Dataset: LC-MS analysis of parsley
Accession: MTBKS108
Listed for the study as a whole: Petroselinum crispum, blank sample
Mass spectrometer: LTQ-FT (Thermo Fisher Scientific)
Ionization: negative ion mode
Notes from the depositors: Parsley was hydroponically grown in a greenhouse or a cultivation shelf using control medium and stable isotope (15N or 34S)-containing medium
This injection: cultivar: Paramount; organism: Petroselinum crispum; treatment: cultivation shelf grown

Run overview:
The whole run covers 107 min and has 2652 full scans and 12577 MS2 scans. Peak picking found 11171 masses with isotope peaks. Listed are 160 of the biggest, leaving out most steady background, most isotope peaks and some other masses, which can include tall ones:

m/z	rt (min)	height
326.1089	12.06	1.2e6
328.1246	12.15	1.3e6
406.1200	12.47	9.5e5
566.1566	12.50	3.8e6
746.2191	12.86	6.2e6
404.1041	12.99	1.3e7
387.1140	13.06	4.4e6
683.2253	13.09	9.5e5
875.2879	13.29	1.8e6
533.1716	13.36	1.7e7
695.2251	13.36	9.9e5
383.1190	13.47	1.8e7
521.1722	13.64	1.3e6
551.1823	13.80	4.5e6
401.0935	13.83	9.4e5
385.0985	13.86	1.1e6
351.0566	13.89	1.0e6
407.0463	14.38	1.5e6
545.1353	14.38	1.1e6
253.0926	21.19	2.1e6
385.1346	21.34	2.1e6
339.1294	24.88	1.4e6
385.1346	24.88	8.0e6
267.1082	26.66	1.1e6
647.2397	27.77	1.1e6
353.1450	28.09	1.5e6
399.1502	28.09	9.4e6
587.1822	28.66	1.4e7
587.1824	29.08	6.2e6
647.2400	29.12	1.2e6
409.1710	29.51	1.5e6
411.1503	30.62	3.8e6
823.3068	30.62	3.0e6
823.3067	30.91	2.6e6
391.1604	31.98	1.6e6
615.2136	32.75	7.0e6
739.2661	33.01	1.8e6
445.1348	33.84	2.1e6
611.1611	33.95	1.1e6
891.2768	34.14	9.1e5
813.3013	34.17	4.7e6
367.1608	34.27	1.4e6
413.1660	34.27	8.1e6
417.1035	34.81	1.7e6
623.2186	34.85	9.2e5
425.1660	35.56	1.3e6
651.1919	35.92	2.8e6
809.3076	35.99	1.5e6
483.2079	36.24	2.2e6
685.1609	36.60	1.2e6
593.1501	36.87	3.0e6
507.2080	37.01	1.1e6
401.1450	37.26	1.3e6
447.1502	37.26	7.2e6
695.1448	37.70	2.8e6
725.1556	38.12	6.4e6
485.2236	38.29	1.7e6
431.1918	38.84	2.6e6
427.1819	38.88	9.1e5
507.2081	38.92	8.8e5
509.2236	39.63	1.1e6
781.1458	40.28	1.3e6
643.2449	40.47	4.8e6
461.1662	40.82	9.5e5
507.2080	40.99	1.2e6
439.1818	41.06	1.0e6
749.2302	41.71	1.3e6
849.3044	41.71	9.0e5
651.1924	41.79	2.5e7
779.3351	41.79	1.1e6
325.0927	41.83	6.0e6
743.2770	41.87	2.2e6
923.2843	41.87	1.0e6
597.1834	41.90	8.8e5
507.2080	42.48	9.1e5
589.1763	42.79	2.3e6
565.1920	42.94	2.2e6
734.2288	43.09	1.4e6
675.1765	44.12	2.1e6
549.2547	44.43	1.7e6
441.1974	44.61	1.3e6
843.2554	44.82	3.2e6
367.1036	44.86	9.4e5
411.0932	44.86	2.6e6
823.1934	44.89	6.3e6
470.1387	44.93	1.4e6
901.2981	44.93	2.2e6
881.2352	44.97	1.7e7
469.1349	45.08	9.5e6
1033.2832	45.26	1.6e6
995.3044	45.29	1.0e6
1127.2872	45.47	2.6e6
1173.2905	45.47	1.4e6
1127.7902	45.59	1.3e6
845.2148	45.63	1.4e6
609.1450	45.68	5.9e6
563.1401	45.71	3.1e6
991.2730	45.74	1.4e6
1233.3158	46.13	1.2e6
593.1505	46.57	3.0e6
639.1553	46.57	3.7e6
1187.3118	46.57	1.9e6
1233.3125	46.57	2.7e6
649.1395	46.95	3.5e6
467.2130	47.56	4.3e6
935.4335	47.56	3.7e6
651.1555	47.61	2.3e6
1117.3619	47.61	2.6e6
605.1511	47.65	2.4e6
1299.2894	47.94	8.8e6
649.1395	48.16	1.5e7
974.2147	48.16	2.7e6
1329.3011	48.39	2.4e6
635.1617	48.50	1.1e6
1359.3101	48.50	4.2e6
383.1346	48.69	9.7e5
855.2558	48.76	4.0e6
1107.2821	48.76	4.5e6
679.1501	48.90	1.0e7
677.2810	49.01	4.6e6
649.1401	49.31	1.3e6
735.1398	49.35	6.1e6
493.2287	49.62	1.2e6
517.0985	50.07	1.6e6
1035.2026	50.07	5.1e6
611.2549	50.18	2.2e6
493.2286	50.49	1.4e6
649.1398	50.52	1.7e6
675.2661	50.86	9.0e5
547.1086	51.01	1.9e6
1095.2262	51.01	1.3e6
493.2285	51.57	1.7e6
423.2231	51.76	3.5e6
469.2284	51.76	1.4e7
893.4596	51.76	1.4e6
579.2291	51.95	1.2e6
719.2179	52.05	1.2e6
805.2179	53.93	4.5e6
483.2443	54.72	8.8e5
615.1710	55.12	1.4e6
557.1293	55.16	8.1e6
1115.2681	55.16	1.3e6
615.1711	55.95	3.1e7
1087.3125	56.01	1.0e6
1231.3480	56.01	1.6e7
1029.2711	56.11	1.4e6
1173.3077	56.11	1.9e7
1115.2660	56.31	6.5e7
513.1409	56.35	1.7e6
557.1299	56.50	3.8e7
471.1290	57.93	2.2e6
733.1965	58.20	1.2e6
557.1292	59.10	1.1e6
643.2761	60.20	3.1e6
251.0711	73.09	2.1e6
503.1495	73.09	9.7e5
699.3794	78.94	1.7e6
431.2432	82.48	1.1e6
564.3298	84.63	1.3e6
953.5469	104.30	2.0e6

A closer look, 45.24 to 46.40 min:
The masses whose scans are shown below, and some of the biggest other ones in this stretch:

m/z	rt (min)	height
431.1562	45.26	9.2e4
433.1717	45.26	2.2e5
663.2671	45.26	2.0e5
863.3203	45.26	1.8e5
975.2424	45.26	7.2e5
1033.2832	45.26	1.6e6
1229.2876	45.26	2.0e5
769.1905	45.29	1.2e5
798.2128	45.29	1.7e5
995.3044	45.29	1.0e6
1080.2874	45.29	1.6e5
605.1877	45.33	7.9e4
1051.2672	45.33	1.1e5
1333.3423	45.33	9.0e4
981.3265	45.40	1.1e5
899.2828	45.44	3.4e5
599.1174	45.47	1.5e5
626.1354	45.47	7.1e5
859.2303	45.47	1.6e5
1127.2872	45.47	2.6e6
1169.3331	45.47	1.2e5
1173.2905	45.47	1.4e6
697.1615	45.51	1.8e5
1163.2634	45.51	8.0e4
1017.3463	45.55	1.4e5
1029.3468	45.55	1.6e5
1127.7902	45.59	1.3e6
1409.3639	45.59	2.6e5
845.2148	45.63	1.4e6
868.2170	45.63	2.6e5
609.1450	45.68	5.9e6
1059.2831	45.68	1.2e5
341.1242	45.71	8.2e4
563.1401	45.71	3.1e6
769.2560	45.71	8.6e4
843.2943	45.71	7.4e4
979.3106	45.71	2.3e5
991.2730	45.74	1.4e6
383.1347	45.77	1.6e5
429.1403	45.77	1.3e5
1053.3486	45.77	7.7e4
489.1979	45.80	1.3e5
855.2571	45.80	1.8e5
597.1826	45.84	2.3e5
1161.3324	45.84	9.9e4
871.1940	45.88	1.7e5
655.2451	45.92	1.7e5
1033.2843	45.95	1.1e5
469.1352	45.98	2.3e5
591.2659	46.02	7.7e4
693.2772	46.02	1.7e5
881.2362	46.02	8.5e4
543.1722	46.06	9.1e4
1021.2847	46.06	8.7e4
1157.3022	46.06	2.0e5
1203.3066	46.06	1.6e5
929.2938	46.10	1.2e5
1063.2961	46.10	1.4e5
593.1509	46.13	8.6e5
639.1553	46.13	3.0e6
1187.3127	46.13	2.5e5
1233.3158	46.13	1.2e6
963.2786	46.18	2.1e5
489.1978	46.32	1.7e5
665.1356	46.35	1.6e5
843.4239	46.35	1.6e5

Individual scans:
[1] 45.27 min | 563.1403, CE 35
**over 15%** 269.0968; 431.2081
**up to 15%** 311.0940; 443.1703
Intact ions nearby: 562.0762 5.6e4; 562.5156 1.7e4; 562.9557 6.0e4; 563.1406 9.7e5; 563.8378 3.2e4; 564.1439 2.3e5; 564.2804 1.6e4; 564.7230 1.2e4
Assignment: Tentative composition C26H27O14-. A better scan would help confirm this. (p = 0.87).
Ranked candidates for C26H28O14 [M-H]-:
Apiin, O=c1cc(-c2ccc(O)cc2)oc2cc(OC3OC(CO)C(O)C(O)C3OC3OCC(O)(CO)C3O)cc(O)c12 (21%)
O=c1cc(-c2ccc(O)cc2)oc2cc(OC3OC(CO)C(OC4OCC(O)(CO)C4O)C(O)C3O)cc(O)c12 (4%)
O=c1cc(-c2ccc(OC3OC(CO)C(OC4OC(CO)C(O)C4O)C(O)C3O)cc2)oc2cc(O)cc(O)c12 (3%)
O=c1cc(-c2ccc(O)cc2)oc2cc(OC3OC(CO)C(O)C(O)C3OC3OCC(O)C(O)C3O)cc(O)c12 (3%)
lucidin 3-O-beta-primveroside, O=C1c2ccccc2C(=O)c2c1cc(OC1OC(COC3OCC(O)C(O)C3O)C(O)C(O)C1O)c(CO)c2O (3%)
something else (66%)
Annotated peaks:
269.0968: C20H13O-

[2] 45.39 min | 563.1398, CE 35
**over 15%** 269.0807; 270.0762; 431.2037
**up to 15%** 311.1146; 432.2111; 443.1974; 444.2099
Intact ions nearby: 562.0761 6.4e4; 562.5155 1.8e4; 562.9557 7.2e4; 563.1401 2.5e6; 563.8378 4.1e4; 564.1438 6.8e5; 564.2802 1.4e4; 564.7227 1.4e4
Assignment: Tentative composition C26H27O14-. A better scan would help confirm this.

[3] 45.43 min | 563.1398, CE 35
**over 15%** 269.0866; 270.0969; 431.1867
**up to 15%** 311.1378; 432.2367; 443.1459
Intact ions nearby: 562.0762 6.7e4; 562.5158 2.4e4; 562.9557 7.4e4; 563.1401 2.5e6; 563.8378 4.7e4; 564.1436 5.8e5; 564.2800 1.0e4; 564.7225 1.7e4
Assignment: Tentative composition C26H27O14-. A better scan would help confirm this. (p = 0.88).
Ranked candidates for C26H28O14 [M-H]-:
Apiin, O=c1cc(-c2ccc(O)cc2)oc2cc(OC3OC(CO)C(O)C(O)C3OC3OCC(O)(CO)C3O)cc(O)c12 (21%)
O=c1cc(-c2ccc(O)cc2)oc2cc(OC3OC(CO)C(OC4OCC(O)(CO)C4O)C(O)C3O)cc(O)c12 (4%)
O=c1cc(-c2ccc(OC3OC(CO)C(OC4OC(CO)C(O)C4O)C(O)C3O)cc2)oc2cc(O)cc(O)c12 (3%)
O=c1cc(-c2ccc(O)cc2)oc2cc(OC3OC(CO)C(O)C(O)C3OC3OCC(O)C(O)C3O)cc(O)c12 (3%)
lucidin 3-O-beta-primveroside, O=C1c2ccccc2C(=O)c2c1cc(OC1OC(COC3OCC(O)C(O)C3O)C(O)C(O)C1O)c(CO)c2O (3%)
something else (66%)
Annotated peaks:
269.0866: C9H17O9-

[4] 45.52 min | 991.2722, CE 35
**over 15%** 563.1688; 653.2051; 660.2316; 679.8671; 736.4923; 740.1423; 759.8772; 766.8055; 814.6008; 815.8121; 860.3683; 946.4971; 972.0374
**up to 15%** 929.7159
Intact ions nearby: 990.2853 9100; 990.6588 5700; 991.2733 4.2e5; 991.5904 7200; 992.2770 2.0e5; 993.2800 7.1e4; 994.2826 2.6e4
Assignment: C45H51O25-; most likely C43H48O23 as [M+CH3COO]-. No structure assigned. Much of the strong signal is not assigned to this ion.

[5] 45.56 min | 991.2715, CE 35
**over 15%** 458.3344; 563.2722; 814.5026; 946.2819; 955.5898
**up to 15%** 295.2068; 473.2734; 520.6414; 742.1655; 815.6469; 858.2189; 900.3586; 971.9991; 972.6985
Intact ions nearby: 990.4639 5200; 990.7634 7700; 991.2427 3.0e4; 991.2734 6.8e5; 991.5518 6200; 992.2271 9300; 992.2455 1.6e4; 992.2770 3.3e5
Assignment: Tentative composition C45H51O25-. A better scan would help confirm this.

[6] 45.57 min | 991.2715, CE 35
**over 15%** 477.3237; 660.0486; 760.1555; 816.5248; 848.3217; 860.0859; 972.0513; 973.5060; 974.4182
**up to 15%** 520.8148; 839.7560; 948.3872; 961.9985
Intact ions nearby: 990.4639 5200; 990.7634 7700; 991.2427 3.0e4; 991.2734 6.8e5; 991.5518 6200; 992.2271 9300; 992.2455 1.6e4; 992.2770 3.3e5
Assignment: C45H51O25-; most likely C43H48O23 as [M+CH3COO]-. No structure assigned. Much of the strong signal is not assigned to this ion.

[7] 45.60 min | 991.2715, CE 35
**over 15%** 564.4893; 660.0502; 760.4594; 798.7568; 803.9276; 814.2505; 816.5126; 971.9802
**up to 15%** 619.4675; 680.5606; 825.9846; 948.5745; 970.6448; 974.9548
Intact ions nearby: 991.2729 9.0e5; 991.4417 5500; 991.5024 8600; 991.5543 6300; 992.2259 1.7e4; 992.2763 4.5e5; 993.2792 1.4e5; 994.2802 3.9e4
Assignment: C45H51O25-; most likely C43H48O23 as [M+CH3COO]-. No structure assigned. Much of the strong signal is not assigned to this ion.

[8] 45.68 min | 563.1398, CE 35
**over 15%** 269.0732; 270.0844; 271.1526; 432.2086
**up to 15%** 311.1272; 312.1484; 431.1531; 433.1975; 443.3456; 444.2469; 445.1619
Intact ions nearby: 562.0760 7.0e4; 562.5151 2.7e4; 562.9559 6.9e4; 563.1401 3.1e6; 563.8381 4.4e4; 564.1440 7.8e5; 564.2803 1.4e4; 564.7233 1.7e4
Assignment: Tentative composition C26H27O14-. This ion alone may not settle the call. Much of the strong signal is not assigned to this ion.

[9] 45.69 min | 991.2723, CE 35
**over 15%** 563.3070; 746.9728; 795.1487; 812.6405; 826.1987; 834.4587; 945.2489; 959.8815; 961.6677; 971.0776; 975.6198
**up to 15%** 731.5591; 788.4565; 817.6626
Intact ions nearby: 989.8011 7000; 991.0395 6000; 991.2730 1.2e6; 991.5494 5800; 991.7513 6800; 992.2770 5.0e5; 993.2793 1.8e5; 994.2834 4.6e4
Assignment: C45H51O25-; most likely C43H48O23 as [M+CH3COO]-. No structure assigned. Much of the strong signal is not assigned to this ion.

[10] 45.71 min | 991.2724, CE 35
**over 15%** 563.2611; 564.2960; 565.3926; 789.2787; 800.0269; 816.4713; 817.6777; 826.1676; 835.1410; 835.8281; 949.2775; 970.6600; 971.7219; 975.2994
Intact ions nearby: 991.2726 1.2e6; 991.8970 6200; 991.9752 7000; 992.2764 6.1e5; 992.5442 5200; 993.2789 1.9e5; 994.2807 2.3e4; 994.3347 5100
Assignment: Tentative composition C45H51O25-. A better scan would help confirm this. Much of the strong signal is not assigned to this ion.

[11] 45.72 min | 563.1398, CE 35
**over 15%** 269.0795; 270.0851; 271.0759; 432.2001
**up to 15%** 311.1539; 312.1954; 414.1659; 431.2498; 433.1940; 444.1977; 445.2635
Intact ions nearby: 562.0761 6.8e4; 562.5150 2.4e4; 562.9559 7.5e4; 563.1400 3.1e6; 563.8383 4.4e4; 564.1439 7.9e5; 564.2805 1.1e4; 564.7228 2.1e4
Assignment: Tentative composition C26H27O14-. This ion alone may not settle the call. Much of the strong signal is not assigned to this ion.

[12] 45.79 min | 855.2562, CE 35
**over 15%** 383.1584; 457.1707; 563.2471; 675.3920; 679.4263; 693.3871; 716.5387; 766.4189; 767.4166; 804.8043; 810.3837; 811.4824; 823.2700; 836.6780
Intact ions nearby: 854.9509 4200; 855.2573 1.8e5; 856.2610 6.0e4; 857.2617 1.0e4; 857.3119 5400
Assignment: Tentative composition C38H47O22-. Much of the strong signal is not assigned to this ion.

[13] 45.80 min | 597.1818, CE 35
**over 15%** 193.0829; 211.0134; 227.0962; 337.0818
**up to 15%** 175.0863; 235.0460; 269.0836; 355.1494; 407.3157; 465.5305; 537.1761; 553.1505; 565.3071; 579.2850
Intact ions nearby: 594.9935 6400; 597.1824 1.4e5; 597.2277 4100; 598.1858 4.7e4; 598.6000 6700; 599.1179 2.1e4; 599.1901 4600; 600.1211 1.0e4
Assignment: Tentative composition C27H33O15-. A better scan would help confirm this. Much of the strong signal is not assigned to this ion.

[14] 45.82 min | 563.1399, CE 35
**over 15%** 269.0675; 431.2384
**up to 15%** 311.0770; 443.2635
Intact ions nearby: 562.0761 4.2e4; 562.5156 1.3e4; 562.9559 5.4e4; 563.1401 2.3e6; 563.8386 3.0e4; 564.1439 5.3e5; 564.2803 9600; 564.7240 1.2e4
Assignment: Tentative composition C26H27O14-. This ion alone may not settle the call. (p = 0.86).
Annotated peaks:
269.0675: C12H13O7-

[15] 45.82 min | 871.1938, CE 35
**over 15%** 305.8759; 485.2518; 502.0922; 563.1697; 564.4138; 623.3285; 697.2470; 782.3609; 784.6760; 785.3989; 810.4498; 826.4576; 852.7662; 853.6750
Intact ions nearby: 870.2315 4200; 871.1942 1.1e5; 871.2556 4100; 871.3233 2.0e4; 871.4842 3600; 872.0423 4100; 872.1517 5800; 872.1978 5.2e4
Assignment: Tentative composition C40H39O22-. Much of the strong signal is not assigned to this ion.

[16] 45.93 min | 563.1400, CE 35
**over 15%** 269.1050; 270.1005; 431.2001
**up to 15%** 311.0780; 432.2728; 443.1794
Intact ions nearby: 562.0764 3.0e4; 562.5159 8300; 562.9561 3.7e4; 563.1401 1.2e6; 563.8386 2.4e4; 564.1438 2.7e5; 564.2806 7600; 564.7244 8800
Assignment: Tentative composition C26H27O14-. A better scan would help confirm this.

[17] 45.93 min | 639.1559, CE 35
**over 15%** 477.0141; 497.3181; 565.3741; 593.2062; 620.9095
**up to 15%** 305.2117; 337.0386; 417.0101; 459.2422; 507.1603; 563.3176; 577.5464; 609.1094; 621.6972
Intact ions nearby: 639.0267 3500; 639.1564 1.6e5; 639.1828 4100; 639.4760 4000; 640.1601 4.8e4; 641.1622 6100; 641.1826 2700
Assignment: Tentative composition C28H31O17-. Much of the strong signal is not assigned to this ion.

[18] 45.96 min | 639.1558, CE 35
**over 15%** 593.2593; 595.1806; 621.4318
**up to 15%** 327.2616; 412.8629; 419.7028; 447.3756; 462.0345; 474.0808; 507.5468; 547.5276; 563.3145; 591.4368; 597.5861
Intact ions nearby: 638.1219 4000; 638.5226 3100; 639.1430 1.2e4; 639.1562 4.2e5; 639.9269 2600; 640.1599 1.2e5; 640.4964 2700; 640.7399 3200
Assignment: Tentative composition C28H31O17-. Much of the strong signal is not assigned to this ion.

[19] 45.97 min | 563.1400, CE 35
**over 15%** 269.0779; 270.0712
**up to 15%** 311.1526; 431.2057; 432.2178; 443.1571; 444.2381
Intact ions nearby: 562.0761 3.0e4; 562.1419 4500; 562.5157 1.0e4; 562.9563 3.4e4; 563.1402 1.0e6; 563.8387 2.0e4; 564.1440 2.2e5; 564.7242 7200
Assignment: Tentative composition C26H27O14-. A better scan would help confirm this. Much of the strong signal is not assigned to this ion.

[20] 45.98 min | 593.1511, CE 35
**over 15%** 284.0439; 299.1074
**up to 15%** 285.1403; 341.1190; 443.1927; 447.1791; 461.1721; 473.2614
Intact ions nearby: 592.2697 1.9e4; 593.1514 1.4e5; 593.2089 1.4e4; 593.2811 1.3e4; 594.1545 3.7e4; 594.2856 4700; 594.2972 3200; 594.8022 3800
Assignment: Tentative composition C27H29O15-. This ion alone may not settle the call. (p = 0.78).
Annotated peaks:
299.1074: C21H15O2-

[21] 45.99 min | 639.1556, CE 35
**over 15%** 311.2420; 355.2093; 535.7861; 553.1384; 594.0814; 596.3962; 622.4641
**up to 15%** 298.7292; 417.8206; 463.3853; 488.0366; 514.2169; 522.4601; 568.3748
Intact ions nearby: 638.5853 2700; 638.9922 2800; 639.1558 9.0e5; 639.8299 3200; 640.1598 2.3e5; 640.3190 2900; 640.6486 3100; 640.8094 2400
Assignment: Appears at about the same time as scan 20, and together they fit one molecule, C27H30O15, as [M-H]- there and [M+HCOO]- here. The ion is then C28H31O17-.

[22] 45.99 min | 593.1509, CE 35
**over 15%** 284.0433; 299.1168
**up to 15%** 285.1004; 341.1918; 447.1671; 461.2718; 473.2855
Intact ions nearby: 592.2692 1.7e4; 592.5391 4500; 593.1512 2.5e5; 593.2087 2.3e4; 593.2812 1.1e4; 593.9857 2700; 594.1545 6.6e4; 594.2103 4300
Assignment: Tentative composition C27H29O15-. This ion alone may not settle the call. Much of the strong signal is not assigned to this ion.

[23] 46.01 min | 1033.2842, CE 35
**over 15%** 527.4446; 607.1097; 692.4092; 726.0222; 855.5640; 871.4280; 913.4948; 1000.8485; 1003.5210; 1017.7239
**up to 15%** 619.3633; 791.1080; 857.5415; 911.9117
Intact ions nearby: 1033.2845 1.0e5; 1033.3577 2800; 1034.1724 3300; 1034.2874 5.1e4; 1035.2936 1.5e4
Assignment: Tentative composition C47H53O26-. A better scan would help confirm this. Much of the strong signal is not assigned to this ion.

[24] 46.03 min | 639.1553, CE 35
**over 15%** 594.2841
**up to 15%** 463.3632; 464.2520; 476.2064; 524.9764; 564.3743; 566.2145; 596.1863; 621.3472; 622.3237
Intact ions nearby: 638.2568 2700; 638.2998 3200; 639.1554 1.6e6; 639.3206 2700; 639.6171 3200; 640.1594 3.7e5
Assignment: Elutes with scan 20, and the two masses fit one molecule, C27H30O15, as [M-H]- there and [M+HCOO]- here. So this ion is probably C28H31O17-.

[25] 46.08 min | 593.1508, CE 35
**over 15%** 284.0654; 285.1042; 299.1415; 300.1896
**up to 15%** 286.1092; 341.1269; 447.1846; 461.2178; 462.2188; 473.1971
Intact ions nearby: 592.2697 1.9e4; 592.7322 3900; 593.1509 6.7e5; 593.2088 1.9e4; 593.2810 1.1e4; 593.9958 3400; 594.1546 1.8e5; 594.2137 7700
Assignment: Tentative composition C27H29O15-. This ion alone may not settle the call.

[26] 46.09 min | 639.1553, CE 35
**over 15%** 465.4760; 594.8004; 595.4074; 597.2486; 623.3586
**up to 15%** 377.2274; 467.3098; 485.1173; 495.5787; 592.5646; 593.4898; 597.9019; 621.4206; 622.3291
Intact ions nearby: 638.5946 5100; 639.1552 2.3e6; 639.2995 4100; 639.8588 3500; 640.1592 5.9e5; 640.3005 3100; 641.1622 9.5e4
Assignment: Comes out with scan 20, and together they fit one molecule, C27H30O15, as [M-H]- there and [M+HCOO]- here. The ion is then C28H31O17-.

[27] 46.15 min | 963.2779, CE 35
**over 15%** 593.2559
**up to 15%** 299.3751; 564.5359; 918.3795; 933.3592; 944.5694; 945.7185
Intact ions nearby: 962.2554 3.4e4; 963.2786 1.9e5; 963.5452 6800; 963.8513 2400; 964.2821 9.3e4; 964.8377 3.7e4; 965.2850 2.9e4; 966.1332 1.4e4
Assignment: Tentative composition C44H51O24-. (p = 0.78).
Annotated peaks:
593.2559: C37H37O7-

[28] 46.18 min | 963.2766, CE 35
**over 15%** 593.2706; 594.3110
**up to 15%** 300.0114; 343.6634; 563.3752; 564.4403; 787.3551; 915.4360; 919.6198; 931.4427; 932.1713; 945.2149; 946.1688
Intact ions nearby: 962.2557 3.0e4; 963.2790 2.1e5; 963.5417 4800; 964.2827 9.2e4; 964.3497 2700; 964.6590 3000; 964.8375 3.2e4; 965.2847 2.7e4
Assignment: Tentative composition C44H51O24-. (p = 0.80).
Annotated peaks:
593.2706: C41H37O4-

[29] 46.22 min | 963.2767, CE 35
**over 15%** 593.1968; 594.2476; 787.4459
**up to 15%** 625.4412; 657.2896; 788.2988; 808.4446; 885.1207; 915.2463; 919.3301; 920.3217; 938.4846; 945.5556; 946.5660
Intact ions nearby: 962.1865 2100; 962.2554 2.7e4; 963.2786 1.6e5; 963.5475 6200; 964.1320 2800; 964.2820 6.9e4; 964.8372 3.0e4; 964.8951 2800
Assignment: Tentative composition C44H51O24-.

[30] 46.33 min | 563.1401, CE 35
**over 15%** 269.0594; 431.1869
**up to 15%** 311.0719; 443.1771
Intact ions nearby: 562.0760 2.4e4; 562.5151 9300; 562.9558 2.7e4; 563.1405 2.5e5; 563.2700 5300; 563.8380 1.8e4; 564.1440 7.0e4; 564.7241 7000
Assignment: Tentative composition C26H27O14-. A better scan would help confirm this.

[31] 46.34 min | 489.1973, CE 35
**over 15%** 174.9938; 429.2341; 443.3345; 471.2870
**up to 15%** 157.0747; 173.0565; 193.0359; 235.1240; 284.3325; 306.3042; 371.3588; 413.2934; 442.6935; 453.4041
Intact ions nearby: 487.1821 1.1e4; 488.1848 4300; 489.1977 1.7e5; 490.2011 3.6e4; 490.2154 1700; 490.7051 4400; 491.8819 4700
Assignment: Tentative composition C22H33O12-. Much of the strong signal is not assigned to this ion.

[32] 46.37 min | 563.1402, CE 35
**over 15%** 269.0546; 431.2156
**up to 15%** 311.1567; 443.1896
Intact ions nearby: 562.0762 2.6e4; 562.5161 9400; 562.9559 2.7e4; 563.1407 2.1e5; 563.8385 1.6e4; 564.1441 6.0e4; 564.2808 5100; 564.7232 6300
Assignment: Tentative composition C26H27O14-. A better scan would help confirm this. Much of the strong signal is not assigned to this ion.

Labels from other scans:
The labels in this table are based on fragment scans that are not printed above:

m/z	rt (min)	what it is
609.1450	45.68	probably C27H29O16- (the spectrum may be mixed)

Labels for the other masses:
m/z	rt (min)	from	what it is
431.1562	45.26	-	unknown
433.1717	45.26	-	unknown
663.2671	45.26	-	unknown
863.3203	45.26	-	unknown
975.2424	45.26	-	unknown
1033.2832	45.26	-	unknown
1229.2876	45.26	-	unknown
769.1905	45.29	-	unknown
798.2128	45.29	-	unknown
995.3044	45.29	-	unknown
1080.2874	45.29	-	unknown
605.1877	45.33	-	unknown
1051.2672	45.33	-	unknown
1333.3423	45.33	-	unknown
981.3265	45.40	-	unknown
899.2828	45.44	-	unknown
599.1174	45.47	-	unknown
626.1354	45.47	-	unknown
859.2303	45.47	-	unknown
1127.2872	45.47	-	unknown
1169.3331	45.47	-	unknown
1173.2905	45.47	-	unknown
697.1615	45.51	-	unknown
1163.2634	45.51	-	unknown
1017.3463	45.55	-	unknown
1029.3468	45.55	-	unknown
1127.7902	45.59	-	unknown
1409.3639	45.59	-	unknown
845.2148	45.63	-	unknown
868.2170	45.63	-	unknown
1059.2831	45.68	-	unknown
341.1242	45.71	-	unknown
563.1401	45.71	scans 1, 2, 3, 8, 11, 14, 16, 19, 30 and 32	tentatively C26H27O14-
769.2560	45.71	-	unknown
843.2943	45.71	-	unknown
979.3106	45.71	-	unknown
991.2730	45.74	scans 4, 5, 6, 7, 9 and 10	probably C43H48O23 [M+CH3COO]- (the spectrum may be mixed)
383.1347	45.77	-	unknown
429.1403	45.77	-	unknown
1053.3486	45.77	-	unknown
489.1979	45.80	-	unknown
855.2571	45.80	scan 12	tentatively C38H47O22- (the spectrum may be mixed)
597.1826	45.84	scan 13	tentatively C27H33O15- (the spectrum may be mixed)
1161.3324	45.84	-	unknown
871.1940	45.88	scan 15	tentatively C40H39O22- (the spectrum may be mixed)
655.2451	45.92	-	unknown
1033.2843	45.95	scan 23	tentatively C47H53O26- (the spectrum may be mixed)
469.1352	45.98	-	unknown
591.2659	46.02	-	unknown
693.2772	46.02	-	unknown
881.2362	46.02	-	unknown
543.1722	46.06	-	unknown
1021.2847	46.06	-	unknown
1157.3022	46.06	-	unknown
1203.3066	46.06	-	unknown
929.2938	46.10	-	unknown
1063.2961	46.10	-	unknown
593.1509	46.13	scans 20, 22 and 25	tentatively C27H29O15-, which with 639.1553 and 1187.3127 fits [M-H]- of C27H30O15
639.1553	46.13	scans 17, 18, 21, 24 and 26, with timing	probably [M+HCOO]- of the molecule that gives 593.1509 (tentatively C27H30O15)
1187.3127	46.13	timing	probably [2M-H]- of the molecule that gives 593.1509 (tentatively C27H30O15)
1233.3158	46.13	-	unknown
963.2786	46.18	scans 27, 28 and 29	tentatively C44H51O24-
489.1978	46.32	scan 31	tentatively C22H33O12- (the spectrum may be mixed)
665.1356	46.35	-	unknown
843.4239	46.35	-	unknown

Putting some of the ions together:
- At 46.13 min, 3 masses probably come from one molecule, C27H30O15: 593.1509 [M-H]-, 639.1553 [M+HCOO]- and 1187.3127 [2M-H]-.